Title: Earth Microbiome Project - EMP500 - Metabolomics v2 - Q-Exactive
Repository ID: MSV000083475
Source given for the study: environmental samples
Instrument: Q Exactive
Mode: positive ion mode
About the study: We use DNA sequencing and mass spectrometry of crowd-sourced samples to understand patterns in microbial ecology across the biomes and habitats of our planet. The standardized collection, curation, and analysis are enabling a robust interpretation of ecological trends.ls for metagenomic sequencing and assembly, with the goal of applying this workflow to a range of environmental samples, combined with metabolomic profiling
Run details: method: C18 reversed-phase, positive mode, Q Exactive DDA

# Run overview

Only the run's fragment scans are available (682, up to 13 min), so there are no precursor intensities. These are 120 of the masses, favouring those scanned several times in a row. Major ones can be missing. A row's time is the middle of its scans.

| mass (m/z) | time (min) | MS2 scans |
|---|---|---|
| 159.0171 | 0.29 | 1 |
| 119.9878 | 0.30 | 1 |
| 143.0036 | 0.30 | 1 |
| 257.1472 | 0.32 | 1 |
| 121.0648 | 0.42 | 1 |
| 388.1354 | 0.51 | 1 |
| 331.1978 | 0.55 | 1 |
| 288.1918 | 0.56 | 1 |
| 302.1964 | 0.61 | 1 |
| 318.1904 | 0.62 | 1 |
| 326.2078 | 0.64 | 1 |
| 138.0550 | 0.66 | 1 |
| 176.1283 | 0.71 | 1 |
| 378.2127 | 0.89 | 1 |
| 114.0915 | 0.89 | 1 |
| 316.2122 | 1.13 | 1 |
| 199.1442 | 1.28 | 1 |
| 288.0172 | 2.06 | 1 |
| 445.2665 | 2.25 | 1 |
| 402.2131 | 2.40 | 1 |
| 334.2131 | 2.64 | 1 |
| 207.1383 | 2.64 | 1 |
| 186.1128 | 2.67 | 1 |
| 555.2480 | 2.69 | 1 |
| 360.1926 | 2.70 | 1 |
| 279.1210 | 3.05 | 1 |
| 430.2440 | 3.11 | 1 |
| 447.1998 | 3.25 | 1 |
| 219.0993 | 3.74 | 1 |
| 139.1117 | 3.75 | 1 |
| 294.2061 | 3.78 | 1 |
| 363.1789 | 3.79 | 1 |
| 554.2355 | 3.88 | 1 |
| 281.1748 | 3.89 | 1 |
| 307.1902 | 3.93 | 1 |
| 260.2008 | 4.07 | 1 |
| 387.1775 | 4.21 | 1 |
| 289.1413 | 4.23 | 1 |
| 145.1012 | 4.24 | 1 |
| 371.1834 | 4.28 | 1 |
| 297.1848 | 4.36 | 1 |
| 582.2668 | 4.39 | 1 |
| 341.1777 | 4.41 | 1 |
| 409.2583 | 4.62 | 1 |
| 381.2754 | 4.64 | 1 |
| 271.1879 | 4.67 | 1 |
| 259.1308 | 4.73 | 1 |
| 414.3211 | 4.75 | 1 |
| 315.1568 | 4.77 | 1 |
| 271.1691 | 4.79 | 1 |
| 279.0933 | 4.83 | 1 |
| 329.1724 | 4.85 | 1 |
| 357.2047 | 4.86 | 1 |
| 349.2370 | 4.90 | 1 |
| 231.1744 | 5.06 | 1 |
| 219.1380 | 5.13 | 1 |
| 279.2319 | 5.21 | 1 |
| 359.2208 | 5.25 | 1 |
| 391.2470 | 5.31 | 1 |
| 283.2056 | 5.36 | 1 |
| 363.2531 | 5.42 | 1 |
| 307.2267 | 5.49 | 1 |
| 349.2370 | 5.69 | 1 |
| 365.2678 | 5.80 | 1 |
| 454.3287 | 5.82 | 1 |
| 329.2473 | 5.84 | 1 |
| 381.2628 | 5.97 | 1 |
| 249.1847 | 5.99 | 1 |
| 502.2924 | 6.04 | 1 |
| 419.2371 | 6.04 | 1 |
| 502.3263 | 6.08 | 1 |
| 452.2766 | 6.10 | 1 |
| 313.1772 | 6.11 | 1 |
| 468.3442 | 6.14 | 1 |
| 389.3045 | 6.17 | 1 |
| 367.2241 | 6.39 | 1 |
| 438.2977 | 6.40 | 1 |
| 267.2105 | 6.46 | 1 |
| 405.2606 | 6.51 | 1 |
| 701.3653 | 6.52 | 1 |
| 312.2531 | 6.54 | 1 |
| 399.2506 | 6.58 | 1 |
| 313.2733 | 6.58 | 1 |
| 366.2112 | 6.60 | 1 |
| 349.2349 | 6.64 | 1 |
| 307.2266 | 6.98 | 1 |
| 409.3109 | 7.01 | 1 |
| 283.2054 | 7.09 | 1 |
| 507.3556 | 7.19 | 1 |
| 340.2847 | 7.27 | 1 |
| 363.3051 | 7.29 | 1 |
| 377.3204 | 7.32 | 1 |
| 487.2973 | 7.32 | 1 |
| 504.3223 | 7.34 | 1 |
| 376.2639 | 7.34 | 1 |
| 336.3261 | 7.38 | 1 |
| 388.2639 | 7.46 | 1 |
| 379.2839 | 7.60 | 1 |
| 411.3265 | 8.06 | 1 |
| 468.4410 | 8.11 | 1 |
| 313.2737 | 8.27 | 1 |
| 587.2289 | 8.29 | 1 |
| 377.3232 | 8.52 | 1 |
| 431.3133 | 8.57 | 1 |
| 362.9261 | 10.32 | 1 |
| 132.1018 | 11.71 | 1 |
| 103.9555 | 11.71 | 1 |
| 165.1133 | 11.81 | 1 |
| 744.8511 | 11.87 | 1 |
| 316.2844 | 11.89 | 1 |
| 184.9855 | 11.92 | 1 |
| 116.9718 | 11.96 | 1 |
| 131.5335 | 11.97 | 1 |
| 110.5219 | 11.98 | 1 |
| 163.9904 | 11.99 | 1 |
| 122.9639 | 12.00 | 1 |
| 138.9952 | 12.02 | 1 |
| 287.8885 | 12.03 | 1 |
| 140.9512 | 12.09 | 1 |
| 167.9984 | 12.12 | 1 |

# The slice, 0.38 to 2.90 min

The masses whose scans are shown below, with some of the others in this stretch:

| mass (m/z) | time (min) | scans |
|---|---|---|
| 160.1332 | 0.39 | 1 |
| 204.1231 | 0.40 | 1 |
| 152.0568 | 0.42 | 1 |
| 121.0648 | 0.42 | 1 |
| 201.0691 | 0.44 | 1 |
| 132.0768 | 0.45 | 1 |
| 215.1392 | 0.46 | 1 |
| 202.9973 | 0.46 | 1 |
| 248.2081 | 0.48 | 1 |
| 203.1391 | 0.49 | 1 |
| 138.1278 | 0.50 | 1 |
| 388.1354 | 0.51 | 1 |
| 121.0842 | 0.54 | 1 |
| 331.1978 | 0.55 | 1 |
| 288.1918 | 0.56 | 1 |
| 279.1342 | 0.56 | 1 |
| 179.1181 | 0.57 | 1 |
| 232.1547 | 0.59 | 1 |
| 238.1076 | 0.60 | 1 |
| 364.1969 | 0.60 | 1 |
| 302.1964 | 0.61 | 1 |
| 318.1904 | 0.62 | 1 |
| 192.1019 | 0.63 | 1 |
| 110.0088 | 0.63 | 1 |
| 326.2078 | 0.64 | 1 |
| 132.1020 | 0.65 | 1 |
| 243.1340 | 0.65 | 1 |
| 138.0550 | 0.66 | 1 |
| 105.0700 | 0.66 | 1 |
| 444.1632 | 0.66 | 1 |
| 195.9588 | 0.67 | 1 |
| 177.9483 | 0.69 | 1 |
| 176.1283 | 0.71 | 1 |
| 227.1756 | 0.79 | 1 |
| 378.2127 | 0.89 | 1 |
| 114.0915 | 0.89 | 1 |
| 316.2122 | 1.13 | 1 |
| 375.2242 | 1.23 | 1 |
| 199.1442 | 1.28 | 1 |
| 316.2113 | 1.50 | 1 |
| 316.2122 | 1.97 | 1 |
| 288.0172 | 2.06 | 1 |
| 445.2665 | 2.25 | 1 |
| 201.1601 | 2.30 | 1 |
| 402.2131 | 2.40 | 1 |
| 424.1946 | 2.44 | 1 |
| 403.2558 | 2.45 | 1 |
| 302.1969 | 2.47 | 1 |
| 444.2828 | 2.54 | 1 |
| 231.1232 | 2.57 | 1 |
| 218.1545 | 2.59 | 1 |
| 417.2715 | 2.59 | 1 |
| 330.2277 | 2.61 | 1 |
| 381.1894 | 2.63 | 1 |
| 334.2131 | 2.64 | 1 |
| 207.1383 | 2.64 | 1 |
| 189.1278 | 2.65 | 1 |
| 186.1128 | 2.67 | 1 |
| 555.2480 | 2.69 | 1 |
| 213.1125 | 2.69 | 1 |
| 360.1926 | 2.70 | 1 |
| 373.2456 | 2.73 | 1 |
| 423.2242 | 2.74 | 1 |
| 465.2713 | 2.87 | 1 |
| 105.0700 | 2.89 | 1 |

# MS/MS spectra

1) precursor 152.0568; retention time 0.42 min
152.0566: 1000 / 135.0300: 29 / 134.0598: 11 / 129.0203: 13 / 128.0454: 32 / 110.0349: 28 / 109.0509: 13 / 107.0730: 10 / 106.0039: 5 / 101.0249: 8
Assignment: The ion is C5H6N5O+.

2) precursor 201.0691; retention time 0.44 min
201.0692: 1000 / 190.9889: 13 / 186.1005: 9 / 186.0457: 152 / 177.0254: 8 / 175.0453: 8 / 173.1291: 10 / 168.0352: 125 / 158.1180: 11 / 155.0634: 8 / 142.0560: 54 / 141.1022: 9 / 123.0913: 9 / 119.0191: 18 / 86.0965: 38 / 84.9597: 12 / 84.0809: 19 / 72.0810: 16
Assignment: Likely formula C8H12N2O2S ([M+H]+, ion C8H13N2O2S+). (p = 0.89).
Peaks:
- m/z 72.0810 C4H10N+
- m/z 84.0809 C5H10N+
- m/z 86.0965 C5H12N+
- m/z 123.0913 C7H11N2+
- m/z 141.1022 C7H13N2O+
- m/z 155.0634 C7H11N2S+
- m/z 168.0352 C7H8N2OS+•
- m/z 186.0457 C7H10N2O2S+•
- m/z 201.0692 C8H13N2O2S+ (precursor)

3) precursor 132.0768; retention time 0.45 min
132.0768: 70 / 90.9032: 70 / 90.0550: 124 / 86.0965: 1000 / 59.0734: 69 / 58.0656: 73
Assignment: The ion is C4H10N3O2+. Some main peaks are unassigned, so the spectrum may be mixed.

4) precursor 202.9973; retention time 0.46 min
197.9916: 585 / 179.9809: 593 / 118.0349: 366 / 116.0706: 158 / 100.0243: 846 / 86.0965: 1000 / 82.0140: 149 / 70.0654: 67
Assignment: No confident match or formula.

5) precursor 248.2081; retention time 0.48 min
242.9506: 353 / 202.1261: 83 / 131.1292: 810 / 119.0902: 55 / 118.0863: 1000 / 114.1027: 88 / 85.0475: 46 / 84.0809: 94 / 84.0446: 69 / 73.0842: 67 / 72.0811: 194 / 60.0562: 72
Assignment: Small ions: 131.1292 C5H15N4+, 114.1027 C5H12N3+, 84.0809 C5H10N+, 72.0811 C4H10N+.

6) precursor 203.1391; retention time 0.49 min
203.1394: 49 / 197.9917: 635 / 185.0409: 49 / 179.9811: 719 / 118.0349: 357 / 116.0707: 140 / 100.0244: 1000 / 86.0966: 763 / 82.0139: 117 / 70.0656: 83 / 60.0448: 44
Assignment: Likely formula C9H18N2O3 ([M+H]+, ion C9H19N2O3+). Some main peaks are unassigned, so the spectrum may be mixed.

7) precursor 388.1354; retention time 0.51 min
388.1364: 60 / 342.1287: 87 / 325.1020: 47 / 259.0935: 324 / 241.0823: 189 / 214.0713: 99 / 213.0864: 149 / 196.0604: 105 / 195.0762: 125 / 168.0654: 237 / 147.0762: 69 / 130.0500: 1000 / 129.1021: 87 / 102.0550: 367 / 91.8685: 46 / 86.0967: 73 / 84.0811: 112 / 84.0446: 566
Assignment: The ion is C15H22N3O9+. (p = 0.93). Likely class: Carboxylic acids and derivatives.
Peaks:
- m/z 84.0446 C4H6NO+
- m/z 84.0811 C5H10N+
- m/z 86.0967 C5H12N+
- m/z 102.0550 C4H8NO2+
- m/z 129.1021 C6H13N2O+
- m/z 130.0500 C5H8NO3+
- m/z 147.0762 C5H11N2O3+
- m/z 168.0654 C8H10NO3+
- m/z 195.0762 C9H11N2O3+
- m/z 196.0604 C9H10NO4+
- m/z 213.0864 C9H13N2O4+
- m/z 214.0713 C9H12NO5+
- m/z 241.0823 C10H13N2O5+
- m/z 342.1287 C14H20N3O7+
- m/z 388.1364 C15H22N3O9+ (precursor)

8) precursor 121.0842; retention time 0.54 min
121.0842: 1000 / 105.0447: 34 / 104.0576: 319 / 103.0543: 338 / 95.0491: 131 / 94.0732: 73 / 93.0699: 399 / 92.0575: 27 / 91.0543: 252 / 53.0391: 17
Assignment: The ion is C8H10N+. The selected precursor is its M+1 isotope peak. (p = 0.98)

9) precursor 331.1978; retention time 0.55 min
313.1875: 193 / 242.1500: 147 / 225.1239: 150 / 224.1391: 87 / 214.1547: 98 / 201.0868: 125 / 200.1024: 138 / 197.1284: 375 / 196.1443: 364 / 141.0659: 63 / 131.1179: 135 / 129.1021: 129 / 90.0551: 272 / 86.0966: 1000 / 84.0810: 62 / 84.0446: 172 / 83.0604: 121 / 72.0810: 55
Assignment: Likely formula C14H26N4O5 ([M+H]+, ion C14H27N4O5+). (p = 0.97).
Peaks:
- m/z 72.0810 C4H10N+
- m/z 83.0604 C4H7N2+
- m/z 84.0446 C4H6NO+
- m/z 84.0810 C5H10N+
- m/z 86.0966 C5H12N+
- m/z 90.0551 C3H8NO2+
- m/z 129.1021 C6H13N2O+
- m/z 131.1179 C6H15N2O+
- m/z 141.0659 C6H9N2O2+
- m/z 196.1443 C10H18N3O+
- m/z 197.1284 C10H17N2O2+
- m/z 200.1024 C8H14N3O3+
- m/z 201.0868 C8H13N2O4+
- m/z 214.1547 C10H20N3O2+
- m/z 224.1391 C11H18N3O2+
- m/z 225.1239 C11H17N2O3+
- m/z 242.1500 C11H20N3O3+
- m/z 313.1875 C14H25N4O4+

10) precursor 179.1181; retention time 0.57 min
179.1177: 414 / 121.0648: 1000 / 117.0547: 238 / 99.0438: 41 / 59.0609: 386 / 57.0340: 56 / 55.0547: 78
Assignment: The ion is C10H15N2O+. (p = 0.99).
Peaks:
- m/z 55.0547 C4H7+
- m/z 57.0340 C3H5O+
- m/z 59.0609 C2H7N2+
- m/z 121.0648 C8H9O+
- m/z 179.1177 C10H15N2O+ (precursor)

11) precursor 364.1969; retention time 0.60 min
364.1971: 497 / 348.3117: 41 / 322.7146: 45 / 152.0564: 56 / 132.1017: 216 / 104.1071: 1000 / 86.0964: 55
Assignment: Small ions: 132.1017 C6H14NO2+, 104.1071 C5H14NO+, 86.0964 C5H12N+. Tentative formulas, best first: C16H30NO8+ 0.32.

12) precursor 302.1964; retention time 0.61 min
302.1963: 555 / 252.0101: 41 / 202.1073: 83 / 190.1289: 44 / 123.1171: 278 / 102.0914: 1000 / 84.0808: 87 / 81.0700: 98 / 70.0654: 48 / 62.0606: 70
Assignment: Tentatively CC1(C)CC(OC(=O)CCC(=O)O)CC(C)(C)N1CCO (C15H27NO5, [M+H]+). (p = 0.62).
Peaks:
- m/z 62.0606 C2H8NO+
- m/z 70.0654 C4H8N+
- m/z 81.0700 C6H9+
- m/z 84.0808 C5H10N+
- m/z 102.0914 C5H12NO+
- m/z 123.1171 C9H15+
- m/z 202.1073 C9H16NO4+
- m/z 302.1963 C15H28NO5+ (precursor)
Candidates for C15H27NO5 [M+H]+, with the chance of each:
- 0.62 CC1(C)CC(OC(=O)CCC(=O)O)CC(C)(C)N1CCO
- 0.05 CC1(C)CC(O)CC(C)(C)N1CCOC(=O)CCC(=O)O
- 0.04 CCON1C(C)(C)CC(OC(=O)CCC(=O)O)CC1(C)C
- 0.03 CC(O)N1C(C)(C)CC(OC(=O)CCC(=O)O)CC1(C)C
- 0.26 not listed

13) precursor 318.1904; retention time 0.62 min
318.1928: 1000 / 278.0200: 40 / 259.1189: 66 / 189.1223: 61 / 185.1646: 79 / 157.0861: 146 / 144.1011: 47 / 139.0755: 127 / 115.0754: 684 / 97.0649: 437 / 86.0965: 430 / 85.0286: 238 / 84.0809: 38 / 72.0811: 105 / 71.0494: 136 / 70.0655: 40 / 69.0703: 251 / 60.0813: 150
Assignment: Tentative composition C15H28NO6+. (p = 0.77).
Peaks:
- m/z 60.0813 C3H10N+
- m/z 69.0703 C5H9+
- m/z 70.0655 C4H8N+
- m/z 71.0494 C4H7O+
- m/z 72.0811 C4H10N+
- m/z 84.0809 C5H10N+
- m/z 85.0286 C4H5O2+
- m/z 86.0965 C5H12N+
- m/z 97.0649 C6H9O+
- m/z 115.0754 C6H11O2+
- m/z 139.0755 C8H11O2+
- m/z 144.1011 C7H14NO2+
- m/z 157.0861 C8H13O3+
- m/z 318.1928 C15H28NO6+ (precursor)

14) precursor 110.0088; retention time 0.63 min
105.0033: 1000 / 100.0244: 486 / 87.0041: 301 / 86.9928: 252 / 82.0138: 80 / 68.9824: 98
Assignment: Reads as magnesium adduct ion (MgC3H4NO2+). (p = 0.96)

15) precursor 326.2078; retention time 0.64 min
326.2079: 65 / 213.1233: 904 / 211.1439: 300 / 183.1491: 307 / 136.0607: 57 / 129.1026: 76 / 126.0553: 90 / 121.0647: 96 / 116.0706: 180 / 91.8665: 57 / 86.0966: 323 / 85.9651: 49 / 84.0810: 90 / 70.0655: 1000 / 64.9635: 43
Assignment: Tentatively Ile-Pro-Pro, CCC(C)C(N)C(=O)N1CCCC1C(=O)N1CCCC1C(=O)O or a related isomer (C16H27N3O4, [M+H]+). (p = 0.56). Likely class: Polypeptides.
Peaks:
- m/z 70.0655 C4H8N+
- m/z 84.0810 C5H10N+
- m/z 86.0966 C5H12N+
- m/z 116.0706 C5H10NO2+
- m/z 121.0647 C8H9O+
- m/z 126.0553 C6H8NO2+
- m/z 129.1026 C6H13N2O+
- m/z 136.0607 C4H10NO4+
- m/z 183.1491 C10H19N2O+
- m/z 211.1439 C11H19N2O2+
- m/z 213.1233 C10H17N2O3+
- m/z 326.2079 C16H28N3O4+ (precursor)

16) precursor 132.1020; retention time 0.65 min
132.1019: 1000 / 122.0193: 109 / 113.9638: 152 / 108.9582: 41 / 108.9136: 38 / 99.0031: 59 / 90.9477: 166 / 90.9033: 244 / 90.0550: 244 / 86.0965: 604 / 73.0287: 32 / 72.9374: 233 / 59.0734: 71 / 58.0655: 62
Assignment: Likely formula C6H13NO2 ([M+H]+, ion C6H14NO2+). (p = 0.92). Likely class: Carboxylic acids and derivatives. This scan alone may not settle the call.
Peaks:
- m/z 58.0655 C3H8N+
- m/z 73.0287 C3H5O2+
- m/z 86.0965 C5H12N+
- m/z 90.0550 C3H8NO2+
- m/z 132.1019 C6H14NO2+ (precursor)
Candidates for C6H13NO2 [M+H]+, with the chance of each:
- 0.23 2-(propan-2-ylamino)propanoic acid, CC(C)NC(C)C(=O)O
- 0.07 Leucine, CC(C)CC(N)C(=O)O
- 0.70 not listed

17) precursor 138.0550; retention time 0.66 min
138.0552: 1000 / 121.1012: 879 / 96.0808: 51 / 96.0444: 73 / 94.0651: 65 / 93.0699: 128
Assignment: The ion is C7H8NO2+.

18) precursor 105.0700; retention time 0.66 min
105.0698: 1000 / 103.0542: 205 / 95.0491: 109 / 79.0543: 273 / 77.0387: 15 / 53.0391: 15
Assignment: The ion is C8H9+. Possibly formed in the source.

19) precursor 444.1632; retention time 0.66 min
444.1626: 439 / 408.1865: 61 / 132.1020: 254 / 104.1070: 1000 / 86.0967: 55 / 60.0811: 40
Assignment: Small ions: 132.1020 C6H14NO2+, 104.1070 C5H14NO+, 86.0967 C5H12N+. Tentative formulas, best first: C21H27NNaO8+ 0.28; C27H26NO3S+ 0.08.

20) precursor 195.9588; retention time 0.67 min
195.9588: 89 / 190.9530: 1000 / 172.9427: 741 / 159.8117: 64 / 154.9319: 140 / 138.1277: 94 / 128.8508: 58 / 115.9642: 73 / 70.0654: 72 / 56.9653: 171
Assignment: Reads as inorganic or metal-containing ion. (p = 0.80)

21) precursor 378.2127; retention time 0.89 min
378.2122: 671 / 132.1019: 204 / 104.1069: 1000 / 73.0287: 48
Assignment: Small ions: 132.1019 C6H14NO2+, 104.1069 C5H14NO+. Tentative formulas, best first: C17H32NO8+ 0.37.

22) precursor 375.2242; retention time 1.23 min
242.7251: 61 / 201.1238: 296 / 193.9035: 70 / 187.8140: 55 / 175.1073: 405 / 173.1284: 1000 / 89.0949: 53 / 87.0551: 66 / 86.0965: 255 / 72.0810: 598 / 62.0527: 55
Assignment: Likely formula C16H30N4O6 ([M+H]+, ion C16H31N4O6+). (p = 0.98).
Peaks:
- m/z 72.0810 C4H10N+
- m/z 86.0965 C5H12N+
- m/z 87.0551 C3H7N2O+
- m/z 173.1284 C8H17N2O2+
- m/z 175.1073 C7H15N2O3+
- m/z 201.1238 C9H17N2O3+
Candidates for C16H30N4O6 [M+H]+, with the chance of each:
- 0.07 CCC(C)C(NC(=O)C(N)CO)C(=O)NC(C(=O)NCC(=O)O)C(C)C (in silico)
- 0.05 CC(C)CC(NC(=O)C(N)CO)C(=O)NC(C(=O)NCC(=O)O)C(C)C (in silico)
- 0.88 not listed

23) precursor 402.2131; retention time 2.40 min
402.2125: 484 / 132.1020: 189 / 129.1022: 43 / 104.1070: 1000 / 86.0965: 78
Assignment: Tentatively CC(C)C(NC(=O)C(N)Cc1cnc[nH]1)C(=O)NC(Cc1ccccc1)C(=O)O or a related isomer (C20H27N5O4, [M+H]+). This scan alone may not settle the call. (p = 0.65).
Peaks:
- m/z 86.0965 C5H12N+
- m/z 104.1070 C5H14NO+
- m/z 129.1022 C6H13N2O+
- m/z 132.1020 C6H14NO2+
- m/z 402.2125 C20H28N5O4+ (precursor)

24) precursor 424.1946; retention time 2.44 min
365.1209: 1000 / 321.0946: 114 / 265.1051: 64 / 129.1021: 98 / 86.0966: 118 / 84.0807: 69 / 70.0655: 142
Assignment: Appears at about the same time as scan 23, and together they fit one molecule, C20H27N5O4, as [M+H]+ there and [M+Na]+ here. The ion is then C20H27N5NaO4+.

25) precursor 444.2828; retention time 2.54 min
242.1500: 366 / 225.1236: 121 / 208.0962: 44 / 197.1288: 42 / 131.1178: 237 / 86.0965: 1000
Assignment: Likely formula C20H37N5O6 ([M+H]+, ion C20H38N5O6+). (p = 1.00).
Peaks:
- m/z 86.0965 C5H12N+
- m/z 131.1178 C6H15N2O+
- m/z 197.1288 C10H17N2O2+
- m/z 208.0962 C11H14NO3+
- m/z 225.1236 C11H17N2O3+
- m/z 242.1500 C11H20N3O3+

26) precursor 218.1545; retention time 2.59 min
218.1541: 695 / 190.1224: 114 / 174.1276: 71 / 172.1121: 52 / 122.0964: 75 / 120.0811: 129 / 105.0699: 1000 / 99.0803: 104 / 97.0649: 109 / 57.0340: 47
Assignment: The ion is best explained as C14H20NO+.
Peaks:
- m/z 57.0340 C3H5O+
- m/z 97.0649 C6H9O+
- m/z 99.0803 C6H11O+
- m/z 105.0699 C8H9+
- m/z 120.0811 C8H10N+
- m/z 122.0964 C8H12N+
- m/z 172.1121 C12H14N+
- m/z 174.1276 C12H16N+
- m/z 190.1224 C12H16NO+
- m/z 218.1541 C14H20NO+ (precursor)

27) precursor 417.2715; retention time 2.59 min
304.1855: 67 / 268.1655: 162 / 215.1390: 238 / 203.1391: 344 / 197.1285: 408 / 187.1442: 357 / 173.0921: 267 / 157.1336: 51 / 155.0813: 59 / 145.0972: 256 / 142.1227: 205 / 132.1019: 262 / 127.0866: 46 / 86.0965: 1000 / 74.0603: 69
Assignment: Likely formula C19H36N4O6 ([M+H]+, ion C19H37N4O6+). (p = 0.97). Likely class: Polypeptides.
Peaks:
- m/z 74.0603 C3H8NO+
- m/z 86.0965 C5H12N+
- m/z 127.0866 C6H11N2O+
- m/z 132.1019 C6H14NO2+
- m/z 142.1227 C8H16NO+
- m/z 145.0972 C6H13N2O2+
- m/z 155.0813 C7H11N2O2+
- m/z 157.1336 C8H17N2O+
- m/z 173.0921 C7H13N2O3+
- m/z 187.1442 C9H19N2O2+
- m/z 197.1285 C10H17N2O2+
- m/z 203.1391 C9H19N2O3+
- m/z 215.1390 C10H19N2O3+
- m/z 268.1655 C13H22N3O3+

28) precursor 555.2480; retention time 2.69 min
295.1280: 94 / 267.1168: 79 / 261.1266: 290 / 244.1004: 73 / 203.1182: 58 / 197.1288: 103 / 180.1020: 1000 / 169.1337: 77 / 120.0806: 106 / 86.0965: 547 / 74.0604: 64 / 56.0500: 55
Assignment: Small ions: 169.1337 C9H17N2O+, 120.0806 C8H10N+, 86.0965 C5H12N+, 74.0604 C3H8NO+. Tentative formulas, best first: C25H39N4O8S+ 0.11.

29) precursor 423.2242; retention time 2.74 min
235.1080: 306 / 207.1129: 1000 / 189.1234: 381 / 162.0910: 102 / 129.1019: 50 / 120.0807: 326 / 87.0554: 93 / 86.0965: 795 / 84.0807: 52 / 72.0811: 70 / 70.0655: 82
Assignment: Likely formula C20H30N4O6 ([M+H]+, ion C20H31N4O6+). (p = 0.99). Likely class: Polypeptides.
Peaks:
- m/z 70.0655 C4H8N+
- m/z 72.0811 C4H10N+
- m/z 84.0807 C5H10N+
- m/z 86.0965 C5H12N+
- m/z 87.0554 C3H7N2O+
- m/z 120.0807 C8H10N+
- m/z 129.1019 C6H13N2O+
- m/z 162.0910 C10H12NO+
- m/z 189.1234 C8H17N2O3+
- m/z 207.1129 C11H15N2O2+
- m/z 235.1080 C12H15N2O3+

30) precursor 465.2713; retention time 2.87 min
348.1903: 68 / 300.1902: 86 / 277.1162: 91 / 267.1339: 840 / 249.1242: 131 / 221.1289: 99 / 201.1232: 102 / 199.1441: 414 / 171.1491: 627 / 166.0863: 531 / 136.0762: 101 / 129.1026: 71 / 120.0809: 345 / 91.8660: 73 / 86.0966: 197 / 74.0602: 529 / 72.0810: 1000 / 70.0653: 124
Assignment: Likely formula C23H36N4O6 ([M+H]+, ion C23H37N4O6+). (p = 1.00).
Peaks:
- m/z 70.0653 C4H8N+
- m/z 72.0810 C4H10N+
- m/z 74.0602 C3H8NO+
- m/z 86.0966 C5H12N+
- m/z 120.0809 C8H10N+
- m/z 129.1026 C6H13N2O+
- m/z 136.0762 C8H10NO+
- m/z 166.0863 C9H12NO2+
- m/z 171.1491 C9H19N2O+
- m/z 199.1441 C10H19N2O2+
- m/z 201.1232 C9H17N2O3+
- m/z 221.1289 C12H17N2O2+
- m/z 249.1242 C13H17N2O3+
- m/z 267.1339 C13H19N2O4+
Candidates for C23H36N4O6 [M+H]+, with the chance of each:
- 0.12 CC(C)C(N)C(=O)NC(C(=O)NC(C(=O)NC(Cc1ccccc1)C(=O)O)C(C)O)C(C)C (in silico)
- 0.88 not listed

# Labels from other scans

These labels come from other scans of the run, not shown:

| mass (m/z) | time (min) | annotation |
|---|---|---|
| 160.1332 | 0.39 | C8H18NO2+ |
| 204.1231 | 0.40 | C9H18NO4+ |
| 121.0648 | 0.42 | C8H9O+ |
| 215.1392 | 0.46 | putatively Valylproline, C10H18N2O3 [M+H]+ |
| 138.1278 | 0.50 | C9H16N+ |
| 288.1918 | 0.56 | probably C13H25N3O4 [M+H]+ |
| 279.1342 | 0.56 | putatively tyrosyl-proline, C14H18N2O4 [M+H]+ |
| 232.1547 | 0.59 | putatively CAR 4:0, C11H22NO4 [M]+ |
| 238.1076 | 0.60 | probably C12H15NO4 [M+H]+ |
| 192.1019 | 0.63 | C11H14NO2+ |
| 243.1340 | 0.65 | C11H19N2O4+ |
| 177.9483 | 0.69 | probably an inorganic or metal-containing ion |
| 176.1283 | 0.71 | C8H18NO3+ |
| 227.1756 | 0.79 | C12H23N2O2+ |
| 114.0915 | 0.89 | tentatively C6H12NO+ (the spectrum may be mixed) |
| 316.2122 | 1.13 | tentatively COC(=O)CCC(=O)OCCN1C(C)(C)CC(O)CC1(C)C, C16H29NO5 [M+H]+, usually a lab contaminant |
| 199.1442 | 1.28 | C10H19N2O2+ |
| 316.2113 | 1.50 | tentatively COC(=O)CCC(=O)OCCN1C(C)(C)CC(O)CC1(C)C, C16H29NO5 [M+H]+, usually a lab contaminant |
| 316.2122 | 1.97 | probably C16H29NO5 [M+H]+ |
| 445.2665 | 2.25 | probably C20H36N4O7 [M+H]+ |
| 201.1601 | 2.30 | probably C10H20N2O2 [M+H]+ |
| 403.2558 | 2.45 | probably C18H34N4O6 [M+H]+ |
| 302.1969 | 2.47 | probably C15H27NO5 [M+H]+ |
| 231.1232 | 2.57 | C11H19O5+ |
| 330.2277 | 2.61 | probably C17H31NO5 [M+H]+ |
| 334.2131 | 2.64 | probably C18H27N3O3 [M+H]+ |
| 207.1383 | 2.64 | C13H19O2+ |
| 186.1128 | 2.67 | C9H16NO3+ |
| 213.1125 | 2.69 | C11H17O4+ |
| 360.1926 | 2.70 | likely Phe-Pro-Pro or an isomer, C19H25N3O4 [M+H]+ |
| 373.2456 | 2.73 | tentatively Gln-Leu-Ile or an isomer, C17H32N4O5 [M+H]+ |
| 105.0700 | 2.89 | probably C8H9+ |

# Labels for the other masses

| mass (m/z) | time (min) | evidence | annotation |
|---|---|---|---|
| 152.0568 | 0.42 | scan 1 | probably C5H6N5O+ |
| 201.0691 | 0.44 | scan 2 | probably C8H12N2O2S [M+H]+ |
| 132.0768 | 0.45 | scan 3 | probably C4H10N3O2+ (the spectrum may be mixed) |
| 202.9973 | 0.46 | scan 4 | unknown |
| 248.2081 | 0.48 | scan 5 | unknown |
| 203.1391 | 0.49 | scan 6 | probably C9H18N2O3 [M+H]+ (the spectrum may be mixed) |
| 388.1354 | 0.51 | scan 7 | C15H22N3O9+ |
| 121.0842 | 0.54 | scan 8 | perhaps an isotope peak of C8H10N+ |
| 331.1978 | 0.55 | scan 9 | probably C14H26N4O5 [M+H]+ |
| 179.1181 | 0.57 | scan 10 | C10H15N2O+ |
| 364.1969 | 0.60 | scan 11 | unknown |
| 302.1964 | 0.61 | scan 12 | tentatively CC1(C)CC(OC(=O)CCC(=O)O)CC(C)(C)N1CCO, C15H27NO5 [M+H]+, usually a lab contaminant |
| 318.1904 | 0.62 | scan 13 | tentatively C15H28NO6+ |
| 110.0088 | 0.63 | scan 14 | probably a magnesium adduct ion |
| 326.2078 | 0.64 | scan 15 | tentatively Ile-Pro-Pro or an isomer, C16H27N3O4 [M+H]+ |
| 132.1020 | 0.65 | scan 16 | probably C6H13NO2 [M+H]+ |
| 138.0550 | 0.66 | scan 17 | probably C7H8NO2+ |
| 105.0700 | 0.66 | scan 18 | probably C8H9+ |
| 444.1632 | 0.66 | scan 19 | unknown |
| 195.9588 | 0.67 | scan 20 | probably an inorganic or metal-containing ion |
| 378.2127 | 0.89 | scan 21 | unknown |
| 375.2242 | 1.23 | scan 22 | probably C16H30N4O6 [M+H]+ |
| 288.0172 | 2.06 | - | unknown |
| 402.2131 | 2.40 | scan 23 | tentatively CC(C)C(NC(=O)C(N)Cc1cnc[nH]1)C(=O)NC(Cc1ccccc1)C(=O)O or an isomer, C20H27N5O4 [M+H]+ |
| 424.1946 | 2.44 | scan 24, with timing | probably [M+Na]+ of the molecule that gives 402.2131 (C20H27N5O4) |
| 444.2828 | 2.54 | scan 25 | probably C20H37N5O6 [M+H]+ |
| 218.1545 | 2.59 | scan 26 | C14H20NO+ |
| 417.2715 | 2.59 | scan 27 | probably C19H36N4O6 [M+H]+ |
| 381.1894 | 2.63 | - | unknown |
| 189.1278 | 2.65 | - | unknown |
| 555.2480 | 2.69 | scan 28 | unknown |
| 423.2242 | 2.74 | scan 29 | probably C20H30N4O6 [M+H]+ |
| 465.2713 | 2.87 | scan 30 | probably C23H36N4O6 [M+H]+ |

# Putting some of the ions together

- At 2.40 min, 2 masses probably come from one molecule, tentatively CC(C)C(NC(=O)C(N)Cc1cnc[nH]1)C(=O)NC(Cc1ccccc1)C(=O)O or an isomer (C20H27N5O4): 402.2131 [M+H]+ and 424.1946 [M+Na]+.